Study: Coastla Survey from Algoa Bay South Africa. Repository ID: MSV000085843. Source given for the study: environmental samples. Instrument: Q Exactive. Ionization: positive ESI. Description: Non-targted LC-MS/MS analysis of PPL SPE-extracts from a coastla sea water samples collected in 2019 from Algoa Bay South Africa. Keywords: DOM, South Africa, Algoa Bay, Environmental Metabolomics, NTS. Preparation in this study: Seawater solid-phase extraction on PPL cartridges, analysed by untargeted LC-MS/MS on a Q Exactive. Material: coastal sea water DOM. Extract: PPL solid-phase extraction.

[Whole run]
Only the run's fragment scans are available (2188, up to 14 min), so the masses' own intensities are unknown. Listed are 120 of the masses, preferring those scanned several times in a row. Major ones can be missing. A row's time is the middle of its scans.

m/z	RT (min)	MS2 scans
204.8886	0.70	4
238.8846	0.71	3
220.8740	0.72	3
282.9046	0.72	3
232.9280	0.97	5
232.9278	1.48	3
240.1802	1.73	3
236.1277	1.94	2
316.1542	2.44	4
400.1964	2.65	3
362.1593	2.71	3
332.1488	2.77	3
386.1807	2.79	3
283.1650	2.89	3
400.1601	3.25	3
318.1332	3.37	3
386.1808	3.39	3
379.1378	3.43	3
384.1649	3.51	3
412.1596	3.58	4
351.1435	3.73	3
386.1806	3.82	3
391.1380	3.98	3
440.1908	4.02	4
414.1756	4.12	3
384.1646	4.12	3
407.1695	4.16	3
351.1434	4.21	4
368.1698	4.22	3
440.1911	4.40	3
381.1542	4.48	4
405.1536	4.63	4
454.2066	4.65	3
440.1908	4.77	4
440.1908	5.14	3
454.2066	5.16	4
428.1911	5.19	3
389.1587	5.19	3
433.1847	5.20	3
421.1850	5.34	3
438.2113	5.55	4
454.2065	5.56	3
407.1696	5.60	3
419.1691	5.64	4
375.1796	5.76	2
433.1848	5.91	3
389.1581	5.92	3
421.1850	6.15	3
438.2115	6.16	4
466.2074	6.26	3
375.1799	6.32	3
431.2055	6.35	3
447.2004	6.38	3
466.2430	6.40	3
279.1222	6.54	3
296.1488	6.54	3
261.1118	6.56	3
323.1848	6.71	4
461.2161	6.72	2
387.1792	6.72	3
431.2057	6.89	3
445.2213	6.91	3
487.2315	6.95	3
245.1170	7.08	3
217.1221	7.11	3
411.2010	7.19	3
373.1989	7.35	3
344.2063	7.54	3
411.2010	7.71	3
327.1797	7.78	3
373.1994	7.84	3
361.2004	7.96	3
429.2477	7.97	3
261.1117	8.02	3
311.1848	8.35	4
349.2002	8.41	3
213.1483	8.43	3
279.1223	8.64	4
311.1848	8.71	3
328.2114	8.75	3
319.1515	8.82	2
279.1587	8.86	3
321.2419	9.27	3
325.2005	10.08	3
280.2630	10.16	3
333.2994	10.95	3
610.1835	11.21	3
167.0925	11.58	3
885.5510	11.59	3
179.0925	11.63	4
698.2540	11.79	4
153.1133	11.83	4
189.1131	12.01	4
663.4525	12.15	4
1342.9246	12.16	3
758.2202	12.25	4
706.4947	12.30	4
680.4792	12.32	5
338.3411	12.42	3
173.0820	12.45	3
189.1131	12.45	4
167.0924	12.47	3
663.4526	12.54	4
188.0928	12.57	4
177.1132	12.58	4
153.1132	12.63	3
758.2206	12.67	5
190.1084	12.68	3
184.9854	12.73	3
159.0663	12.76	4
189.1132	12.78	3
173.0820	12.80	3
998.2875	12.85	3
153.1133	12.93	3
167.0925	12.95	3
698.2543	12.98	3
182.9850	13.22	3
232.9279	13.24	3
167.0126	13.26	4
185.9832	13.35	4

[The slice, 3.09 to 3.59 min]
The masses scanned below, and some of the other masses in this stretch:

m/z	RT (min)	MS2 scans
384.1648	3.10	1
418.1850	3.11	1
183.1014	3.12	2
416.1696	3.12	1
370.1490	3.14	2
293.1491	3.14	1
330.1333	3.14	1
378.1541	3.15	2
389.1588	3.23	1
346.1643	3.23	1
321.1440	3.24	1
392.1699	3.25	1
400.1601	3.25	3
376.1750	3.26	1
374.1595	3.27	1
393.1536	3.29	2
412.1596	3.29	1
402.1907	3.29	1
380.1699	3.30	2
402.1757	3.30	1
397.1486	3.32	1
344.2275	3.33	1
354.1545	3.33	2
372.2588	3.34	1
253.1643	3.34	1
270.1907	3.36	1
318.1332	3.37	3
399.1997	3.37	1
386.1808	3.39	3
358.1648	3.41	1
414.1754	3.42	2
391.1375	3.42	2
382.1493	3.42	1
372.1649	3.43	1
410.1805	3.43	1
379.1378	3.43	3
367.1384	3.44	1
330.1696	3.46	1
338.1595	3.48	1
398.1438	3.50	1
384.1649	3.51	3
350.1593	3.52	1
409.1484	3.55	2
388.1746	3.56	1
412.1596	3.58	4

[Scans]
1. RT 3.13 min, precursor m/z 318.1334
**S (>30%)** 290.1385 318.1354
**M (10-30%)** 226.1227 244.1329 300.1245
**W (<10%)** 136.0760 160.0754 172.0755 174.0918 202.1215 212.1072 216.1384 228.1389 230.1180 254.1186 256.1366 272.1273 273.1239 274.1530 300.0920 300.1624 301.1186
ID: Ion C17H20NO5+, likely [M+H]+ of C17H19NO5; structure open.
Annotated peaks: 318.1354 precursor | 300.1245 C17H18NO4+ loss of H2O | 290.1385 C16H20NO4+ loss of CO | 254.1186 C16H16NO2+ loss of CH2O2 + H2O | 244.1329 C15H18NO2+ loss of C2H2O3 | 230.1180 C14H16NO2+ loss of C3H4O3 | 228.1389 C15H18NO+ loss of C2H2O4 | 226.1227 C15H16NO+ loss of C2H4O4 | 216.1384 C14H18NO+ | 212.1072 C14H14NO+ | 174.0918 C11H12NO+ | 172.0755 C11H10NO+ | 160.0754 C10H10NO+ | 136.0760 C8H10NO+

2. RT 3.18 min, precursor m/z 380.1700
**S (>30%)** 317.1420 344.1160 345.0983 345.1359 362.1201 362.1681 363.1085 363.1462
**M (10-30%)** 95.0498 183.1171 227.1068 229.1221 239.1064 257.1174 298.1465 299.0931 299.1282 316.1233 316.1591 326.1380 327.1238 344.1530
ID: By mass alone: 95.0498 C6H7O+.

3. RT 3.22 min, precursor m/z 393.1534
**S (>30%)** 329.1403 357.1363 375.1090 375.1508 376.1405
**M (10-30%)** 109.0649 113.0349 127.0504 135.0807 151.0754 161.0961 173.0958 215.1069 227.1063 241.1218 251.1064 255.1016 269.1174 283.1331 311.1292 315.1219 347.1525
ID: By mass alone: 127.0504 C5H7N2O2+, 113.0349 C4H5N2O2+, 109.0649 C7H9O+.

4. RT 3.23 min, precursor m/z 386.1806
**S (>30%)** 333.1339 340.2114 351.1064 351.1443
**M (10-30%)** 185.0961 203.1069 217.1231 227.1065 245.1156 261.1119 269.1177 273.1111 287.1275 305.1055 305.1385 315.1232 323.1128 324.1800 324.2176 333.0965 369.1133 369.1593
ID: Ion C18H28NO8+, likely [M+NH4]+ of C18H24O8; structure open.

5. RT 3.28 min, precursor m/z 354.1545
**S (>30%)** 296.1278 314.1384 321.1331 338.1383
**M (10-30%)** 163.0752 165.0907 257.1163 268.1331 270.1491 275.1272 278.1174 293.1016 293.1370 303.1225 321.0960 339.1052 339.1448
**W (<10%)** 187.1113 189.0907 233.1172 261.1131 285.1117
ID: Composition C17H24NO7+; not identified further. A better scan would help confirm this.

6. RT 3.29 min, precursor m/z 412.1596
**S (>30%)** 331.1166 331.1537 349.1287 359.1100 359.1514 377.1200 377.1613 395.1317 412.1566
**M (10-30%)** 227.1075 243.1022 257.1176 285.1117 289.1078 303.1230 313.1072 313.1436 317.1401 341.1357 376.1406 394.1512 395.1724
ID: Losses from the precursor: H2O to 394.1512, 2 H2O to 376.1406.

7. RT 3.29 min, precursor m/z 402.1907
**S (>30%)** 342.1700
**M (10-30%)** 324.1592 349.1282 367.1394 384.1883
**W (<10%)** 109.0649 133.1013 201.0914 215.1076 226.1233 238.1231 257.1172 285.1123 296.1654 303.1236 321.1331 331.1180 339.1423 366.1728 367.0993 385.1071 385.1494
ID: Tentative formulas, best first: C22H28NO6+ 0.39. Losses from the precursor: C2H4O2 to 342.1700.

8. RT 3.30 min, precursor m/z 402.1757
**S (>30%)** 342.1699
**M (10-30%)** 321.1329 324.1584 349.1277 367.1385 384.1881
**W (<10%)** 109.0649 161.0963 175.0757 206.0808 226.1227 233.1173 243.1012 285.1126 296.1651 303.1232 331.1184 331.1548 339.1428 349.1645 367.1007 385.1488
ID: By mass alone: 109.0649 C7H9O+.

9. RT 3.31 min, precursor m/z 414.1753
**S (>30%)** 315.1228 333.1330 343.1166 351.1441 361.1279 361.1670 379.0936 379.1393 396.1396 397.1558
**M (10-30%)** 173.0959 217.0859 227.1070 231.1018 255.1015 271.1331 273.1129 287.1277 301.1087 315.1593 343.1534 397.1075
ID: Ion C19H28NO9+, likely [M+NH4]+ of C19H24O9; structure open.
Annotated peaks: 379.1393 C19H23O8+ loss of H2O + NH3 | 361.1279 C19H21O7+ loss of 2 H2O + NH3 | 351.1441 C18H23O7+ loss of CH5NO2 | 333.1330 C18H21O6+ | 315.1228 C18H19O5+ | 287.1277 C17H19O4+ | 273.1129 C16H17O4+ | 271.1331 C17H19O3+ | 255.1015 C16H15O3+ | 231.1018 C14H15O3+ | 227.1070 C15H15O2+ | 217.0859 C13H13O3+ | 173.0959 C12H13O+

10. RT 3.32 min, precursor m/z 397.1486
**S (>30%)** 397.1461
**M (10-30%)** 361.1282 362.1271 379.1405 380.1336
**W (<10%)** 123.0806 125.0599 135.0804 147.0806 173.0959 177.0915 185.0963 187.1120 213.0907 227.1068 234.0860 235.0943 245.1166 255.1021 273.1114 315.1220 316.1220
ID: Losses from the precursor: 2 H2O to 361.1282. By mass alone: 173.0959 C12H13O+, 125.0599 C7H9O2+, 123.0806 C8H11O+.

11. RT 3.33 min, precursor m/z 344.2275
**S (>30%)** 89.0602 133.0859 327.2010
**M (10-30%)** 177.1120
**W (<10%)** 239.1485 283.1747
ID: C14H30O8, seen as [M+NH4]+; assigned to heptaethylene glycol, OCCOCCOCCOCCOCCOCCOCCO.
Chance of each structure for C14H30O8 [M+NH4]+: heptaethylene glycol, OCCOCCOCCOCCOCCOCCOCCO 0.96 | something else 0.04
Annotated peaks: 327.2010 C14H31O8+ loss of NH3 | 177.1120 C8H17O4+ | 89.0602 C4H9O2+

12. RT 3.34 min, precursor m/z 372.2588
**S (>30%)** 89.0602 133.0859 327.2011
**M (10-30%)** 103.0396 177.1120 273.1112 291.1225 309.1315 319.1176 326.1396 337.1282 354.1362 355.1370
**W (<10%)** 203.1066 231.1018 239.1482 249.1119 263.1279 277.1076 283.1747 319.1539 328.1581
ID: Ion C16H38NO8+, likely [M+NH4]+ of C16H34O8; structure open. Likely class: Organooxygen compounds.
Chance of each structure for C16H34O8 [M+NH4]+: CCOCCOCCOCCOCCOCCOCCOCCO 0.20 | something else 0.80
Annotated peaks: 327.2011 C14H31O8+ loss of C2H7N | 283.1747 C12H27O7+ loss of C4H11NO | 203.1066 C13H15O2+ | 177.1120 C8H17O4+ | 103.0396 C4H7O3+ | 89.0602 C4H9O2+

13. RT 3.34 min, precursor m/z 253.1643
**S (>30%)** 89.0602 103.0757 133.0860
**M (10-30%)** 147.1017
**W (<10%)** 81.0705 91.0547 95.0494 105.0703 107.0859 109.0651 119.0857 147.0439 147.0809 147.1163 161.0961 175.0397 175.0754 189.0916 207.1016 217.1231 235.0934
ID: [M+H]+ of C11H24O6, probably 2,5,8,11,14-Pentaoxahexadecan-16-ol, COCCOCCOCCOCCOCCO.
Chance of each structure for C11H24O6 [M+H]+: 2,5,8,11,14-Pentaoxahexadecan-16-ol, COCCOCCOCCOCCOCCO 0.80 | something else 0.20
Annotated peaks: 147.1017 C7H15O3+ | 119.0857 C9H11+ | 107.0859 C8H11+ | 103.0757 C5H11O2+ | 91.0547 C7H7+ | 89.0602 C4H9O2+

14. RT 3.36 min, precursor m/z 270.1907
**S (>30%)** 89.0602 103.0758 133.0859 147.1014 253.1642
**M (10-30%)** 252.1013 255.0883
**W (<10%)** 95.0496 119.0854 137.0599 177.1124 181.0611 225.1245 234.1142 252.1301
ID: Appears at about the same time as scan 13, and the two masses fit one molecule, C11H24O6, as [M+H]+ there and [M+NH4]+ here. C11H24O6, seen as [M+NH4]+; assigned to 2,5,8,11,14-Pentaoxahexadecan-16-ol, COCCOCCOCCOCCOCCO.
Chance of each structure for C11H24O6 [M+NH4]+: 2,5,8,11,14-Pentaoxahexadecan-16-ol, COCCOCCOCCOCCOCCO 0.94 | something else 0.06
Annotated peaks: 253.1642 C11H25O6+ loss of NH3 | 177.1124 C8H17O4+ | 147.1014 C7H15O3+ | 119.0854 C9H11+ | 103.0758 C5H11O2+ | 89.0602 C4H9O2+

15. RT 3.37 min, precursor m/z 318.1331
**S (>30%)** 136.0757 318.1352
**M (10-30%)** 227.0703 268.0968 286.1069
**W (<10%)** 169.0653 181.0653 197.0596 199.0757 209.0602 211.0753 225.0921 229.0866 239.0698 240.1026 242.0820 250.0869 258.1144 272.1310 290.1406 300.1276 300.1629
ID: Ion C17H20NO5+, likely [M+H]+ of C17H19NO5; structure open.
Chance of each structure for C17H19NO5 [M+H]+: Haemanthidine, COC1C=CC23c4cc5c(cc4C(O)N(CC2O)C3C1)OCO5 0.18 | COC1C=CC23c4cc5c(cc4C(O)OC2CNC3C1)OCO5 (in silico) 0.03 | something else 0.79
Annotated peaks: 318.1352 precursor | 286.1069 C16H16NO4+ loss of CH4O | 268.0968 C16H14NO3+ | 250.0869 C16H12NO2+ | 242.0820 C14H12NO3+ loss of C3H8O2 | 240.1026 C15H14NO2+ loss of C2H6O3 | 239.0698 C15H11O3+ | 229.0866 C14H13O3+ loss of C3H7NO2 | 227.0703 C14H11O3+ loss of C3H9NO2 | 225.0921 C15H13O2+ loss of C2H7NO3 | 211.0753 C14H11O2+ | 209.0602 C14H9O2+ | 199.0757 C13H11O2+ | 197.0596 C13H9O2+ | 181.0653 C13H9O+ | 169.0653 C12H9O+ | 136.0757 C8H10NO+

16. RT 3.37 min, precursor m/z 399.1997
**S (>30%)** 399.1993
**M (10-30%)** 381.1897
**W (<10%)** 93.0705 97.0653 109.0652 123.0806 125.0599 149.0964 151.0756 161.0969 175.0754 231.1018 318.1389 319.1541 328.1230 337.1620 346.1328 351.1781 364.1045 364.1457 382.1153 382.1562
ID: Tentative formulas, best first: C19H28N4NaO4+ 0.09. Losses from the precursor: H2O to 381.1897. By mass alone: 151.0756 C9H11O2+, 149.0964 C10H13O+, 125.0599 C7H9O2+, 123.0806 C8H11O+, 109.0652 C7H9O+, 97.0653 C6H9O+, 93.0705 C7H9+.

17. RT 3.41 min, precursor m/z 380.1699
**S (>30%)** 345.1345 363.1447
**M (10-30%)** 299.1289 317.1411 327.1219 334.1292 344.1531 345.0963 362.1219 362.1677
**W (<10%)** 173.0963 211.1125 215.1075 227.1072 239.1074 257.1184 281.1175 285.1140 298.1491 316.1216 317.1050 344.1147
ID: Tentative formulas, best first: C19H26NO7+ 0.85. The first would be C19H22O7 as [M+NH4]+. Under C19H26NO7+: assigned product ions: 363.1447 C19H23O7+, 345.1345 C19H21O6+, 334.1292 C17H20NO6+, 299.1289 C18H19O4+, 281.1175 C18H17O3+, 257.1184 C16H17O3+, 239.1074 C16H15O2+, 227.1072 C15H15O2+, 215.1075 C14H15O2+, 211.1125 C15H15O+, 173.0963 C12H13O+. Losses from the precursor: NH3 to 363.1447, H2O + NH3 to 345.1345, C2H6O to 334.1292.

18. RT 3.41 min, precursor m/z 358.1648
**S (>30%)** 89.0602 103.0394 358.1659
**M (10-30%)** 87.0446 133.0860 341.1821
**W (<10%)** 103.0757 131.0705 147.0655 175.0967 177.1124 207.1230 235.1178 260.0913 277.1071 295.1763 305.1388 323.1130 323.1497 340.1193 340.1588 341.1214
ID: Tentative formulas, best first: C20H24NO5+ 0.74. Under C20H24NO5+: assigned ions: 305.1388 C17H21O5+, 277.1071 C15H17O5+, 260.0913 C14H14NO4+, 175.0967 C8H15O4+, 147.0655 C6H11O4+, 131.0705 C6H11O3+, 103.0757 C5H11O2+, 103.0394 C4H7O3+, 87.0446 C4H7O2+.

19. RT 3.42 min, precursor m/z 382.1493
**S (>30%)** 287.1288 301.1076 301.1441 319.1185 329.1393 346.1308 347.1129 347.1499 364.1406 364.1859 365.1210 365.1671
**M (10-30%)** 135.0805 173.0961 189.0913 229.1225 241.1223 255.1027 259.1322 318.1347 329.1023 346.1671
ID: Losses from the precursor: H2O to 364.1406, H2O + NH3 to 347.1129, CH2O2 + H2O to 318.1347.

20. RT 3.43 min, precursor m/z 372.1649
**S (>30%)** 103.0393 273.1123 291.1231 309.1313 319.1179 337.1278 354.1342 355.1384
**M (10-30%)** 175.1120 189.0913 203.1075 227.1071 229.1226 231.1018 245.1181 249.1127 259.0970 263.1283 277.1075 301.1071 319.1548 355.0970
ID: Ion C17H26NO8+, likely [M+NH4]+ of C17H22O8; structure open.
Annotated peaks: 355.1384 C17H23O8+ loss of NH3 | 337.1278 C17H21O7+ loss of H2O + NH3 | 319.1179 C17H19O6+ loss of 2 H2O + NH3 | 301.1071 C17H17O5+ | 291.1231 C16H19O5+ | 277.1075 C15H17O5+ | 273.1123 C16H17O4+ | 263.1283 C15H19O4+ | 259.0970 C15H15O4+ | 249.1127 C14H17O4+ | 245.1181 C15H17O3+ | 231.1018 C14H15O3+ | 229.1226 C15H17O2+ | 227.1071 C15H15O2+ | 203.1075 C13H15O2+ | 189.0913 C12H13O2+ | 175.1120 C12H15O+ | 103.0393 C4H7O3+

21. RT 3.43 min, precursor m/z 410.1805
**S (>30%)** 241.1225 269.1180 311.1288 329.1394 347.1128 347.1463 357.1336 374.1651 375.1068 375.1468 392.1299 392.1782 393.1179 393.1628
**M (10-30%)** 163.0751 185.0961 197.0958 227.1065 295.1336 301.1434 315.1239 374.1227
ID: No annotation.

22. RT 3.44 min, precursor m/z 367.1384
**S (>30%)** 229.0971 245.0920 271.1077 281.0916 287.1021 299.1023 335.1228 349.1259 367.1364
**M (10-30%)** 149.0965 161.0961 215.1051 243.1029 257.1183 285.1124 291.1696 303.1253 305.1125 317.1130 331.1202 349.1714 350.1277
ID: Tentative composition C18H23O8+. A better scan would help confirm this. Some main peaks are unassigned, so the spectrum may be mixed.

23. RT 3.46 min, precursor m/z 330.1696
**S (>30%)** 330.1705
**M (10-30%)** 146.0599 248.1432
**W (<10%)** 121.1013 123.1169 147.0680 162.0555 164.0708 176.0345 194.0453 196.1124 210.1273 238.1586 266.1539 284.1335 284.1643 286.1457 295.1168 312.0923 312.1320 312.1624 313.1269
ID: Ion C19H24NO4+, likely [M+H]+ of C19H23NO4; structure open.
Annotated peaks: 330.1705 precursor | 284.1643 C18H22NO2+ loss of CH2O2 | 266.1539 C18H20NO+ loss of CH2O2 + H2O | 248.1432 C18H18N+ | 238.1586 C17H20N+ loss of C2H4O4 | 210.1273 C15H16N+ | 196.1124 C14H14N+ | 194.0453 C9H8NO4+ | 176.0345 C9H6NO3+ | 164.0708 C9H10NO2+ | 162.0555 C9H8NO2+ | 146.0599 C9H8NO+ | 123.1169 C9H15+ | 121.1013 C9H13+

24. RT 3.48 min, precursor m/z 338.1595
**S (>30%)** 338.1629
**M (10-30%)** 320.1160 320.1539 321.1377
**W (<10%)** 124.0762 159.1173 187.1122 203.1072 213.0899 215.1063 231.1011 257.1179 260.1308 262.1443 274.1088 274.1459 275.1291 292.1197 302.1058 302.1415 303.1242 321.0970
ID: Losses from the precursor: H2O + NH3 to 303.1242, C2H6O to 292.1197. By mass alone: 159.1173 C12H15+, 124.0762 C7H10NO+.

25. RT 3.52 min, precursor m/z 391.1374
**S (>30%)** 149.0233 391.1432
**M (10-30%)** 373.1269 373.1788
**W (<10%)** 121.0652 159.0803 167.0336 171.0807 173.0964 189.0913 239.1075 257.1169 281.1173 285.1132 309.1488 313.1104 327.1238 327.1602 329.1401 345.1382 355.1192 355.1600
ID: This mass peaks at the same time as that of scan 4, and together they fit one molecule, C18H24O8, as [M+NH4]+ there and [M+Na]+ here. From this scan alone: Tentative formulas, best first: C20H23O8+ 0.81. The first would be C20H22O8 as [M+H]+. Under C20H23O8+: fragments: 355.1192 C20H19O6+, 327.1238 C19H19O5+, 285.1132 C17H17O4+, 281.1173 C18H17O3+, 257.1169 C16H17O3+, 239.1075 C16H15O2+, 189.0913 C12H13O2+, 173.0964 C12H13O+, 171.0807 C12H11O+, 167.0336 C8H7O4+, 159.0803 C11H11O+, 149.0233 C8H5O3+, 121.0652 C8H9O+. Losses from the precursor: H2O to 373.1269.

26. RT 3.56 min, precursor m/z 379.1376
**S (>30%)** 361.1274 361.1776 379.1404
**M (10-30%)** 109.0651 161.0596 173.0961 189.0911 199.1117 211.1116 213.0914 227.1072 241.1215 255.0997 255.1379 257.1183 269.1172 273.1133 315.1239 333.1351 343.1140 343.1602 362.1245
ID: This mass peaks at the same time as that of scan 9, and the two masses fit one molecule, C19H24O9, as [M+NH4]+ there and [M+H-H2O]+ here. So this ion is probably C19H23O8+.
Annotated peaks: 379.1404 precursor | 315.1239 C18H19O5+ loss of CH2O2 + H2O | 273.1133 C16H17O4+ | 269.1172 C17H17O3+ | 257.1183 C16H17O3+ | 255.1379 C17H19O2+ | 227.1072 C15H15O2+ | 213.0914 C14H13O2+ | 211.1116 C15H15O+ | 199.1117 C14H15O+ | 189.0911 C12H13O2+ | 173.0961 C12H13O+ | 161.0596 C10H9O2+ | 109.0651 C7H9O+

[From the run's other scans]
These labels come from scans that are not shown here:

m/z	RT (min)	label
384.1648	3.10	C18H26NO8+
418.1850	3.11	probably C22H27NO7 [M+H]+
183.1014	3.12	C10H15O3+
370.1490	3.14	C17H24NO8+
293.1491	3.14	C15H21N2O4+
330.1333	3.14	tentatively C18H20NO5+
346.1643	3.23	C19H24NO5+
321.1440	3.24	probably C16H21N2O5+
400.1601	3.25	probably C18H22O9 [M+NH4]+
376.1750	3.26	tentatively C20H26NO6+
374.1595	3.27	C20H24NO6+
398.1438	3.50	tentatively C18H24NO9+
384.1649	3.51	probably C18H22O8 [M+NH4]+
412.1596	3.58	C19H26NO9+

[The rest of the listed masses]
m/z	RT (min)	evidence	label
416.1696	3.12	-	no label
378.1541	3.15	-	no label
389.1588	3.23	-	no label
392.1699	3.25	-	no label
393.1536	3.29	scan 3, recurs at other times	no label (perhaps background, or a peak's tail)
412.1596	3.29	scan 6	no label
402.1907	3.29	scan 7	no label
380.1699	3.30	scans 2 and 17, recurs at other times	no label (perhaps background, or a peak's tail)
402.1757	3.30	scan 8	no label
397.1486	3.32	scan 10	no label
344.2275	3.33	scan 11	heptaethylene glycol, C14H30O8 [M+NH4]+, usually a lab contaminant
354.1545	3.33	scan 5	probably C17H24NO7+
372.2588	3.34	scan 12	probably C16H34O8 [M+NH4]+
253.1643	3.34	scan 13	likely 2,5,8,11,14-Pentaoxahexadecan-16-ol, C11H24O6 [M+H]+, usually a lab contaminant
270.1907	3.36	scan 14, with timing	probably [M+NH4]+ of the molecule that gives 253.1643 (likely 2,5,8,11,14-Pentaoxahexadecan-16-ol), usually a lab contaminant
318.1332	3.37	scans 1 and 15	probably C17H19NO5 [M+H]+
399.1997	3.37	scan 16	no label
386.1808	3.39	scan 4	probably C18H24O8 [M+NH4]+
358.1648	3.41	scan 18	no label
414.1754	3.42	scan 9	probably C19H24O9 [M+NH4]+
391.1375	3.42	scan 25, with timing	probably [M+Na]+ of the molecule that gives 386.1808 (C18H24O8)
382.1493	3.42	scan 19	no label
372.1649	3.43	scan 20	probably C17H22O8 [M+NH4]+
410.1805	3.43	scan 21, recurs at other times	no label (perhaps background, or a peak's tail)
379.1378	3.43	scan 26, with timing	probably [M+H-H2O]+ of the molecule that gives 414.1754 (C19H24O9)
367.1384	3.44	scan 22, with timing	probably [M+H]+ of the molecule that gives 384.1649 (C18H22O8)
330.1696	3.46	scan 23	probably C19H23NO4 [M+H]+
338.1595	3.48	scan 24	no label
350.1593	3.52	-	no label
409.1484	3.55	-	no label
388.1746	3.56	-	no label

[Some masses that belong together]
- At 3.34 min, 2 masses probably come from one molecule, likely 2,5,8,11,14-Pentaoxahexadecan-16-ol (C11H24O6), usually a lab contaminant: 253.1643 [M+H]+ and 270.1907 [M+NH4]+.
- At 3.39 min, 2 masses probably come from one molecule, C18H24O8: 386.1808 [M+NH4]+ and 391.1375 [M+Na]+.
- At 3.42 min, 2 masses probably come from one molecule, C19H24O9: 414.1754 [M+NH4]+ and 379.1378 [M+H-H2O]+.
- At 3.51 min, 2 masses probably come from one molecule, C18H22O8: 384.1649 [M+NH4]+ and 367.1384 [M+H]+.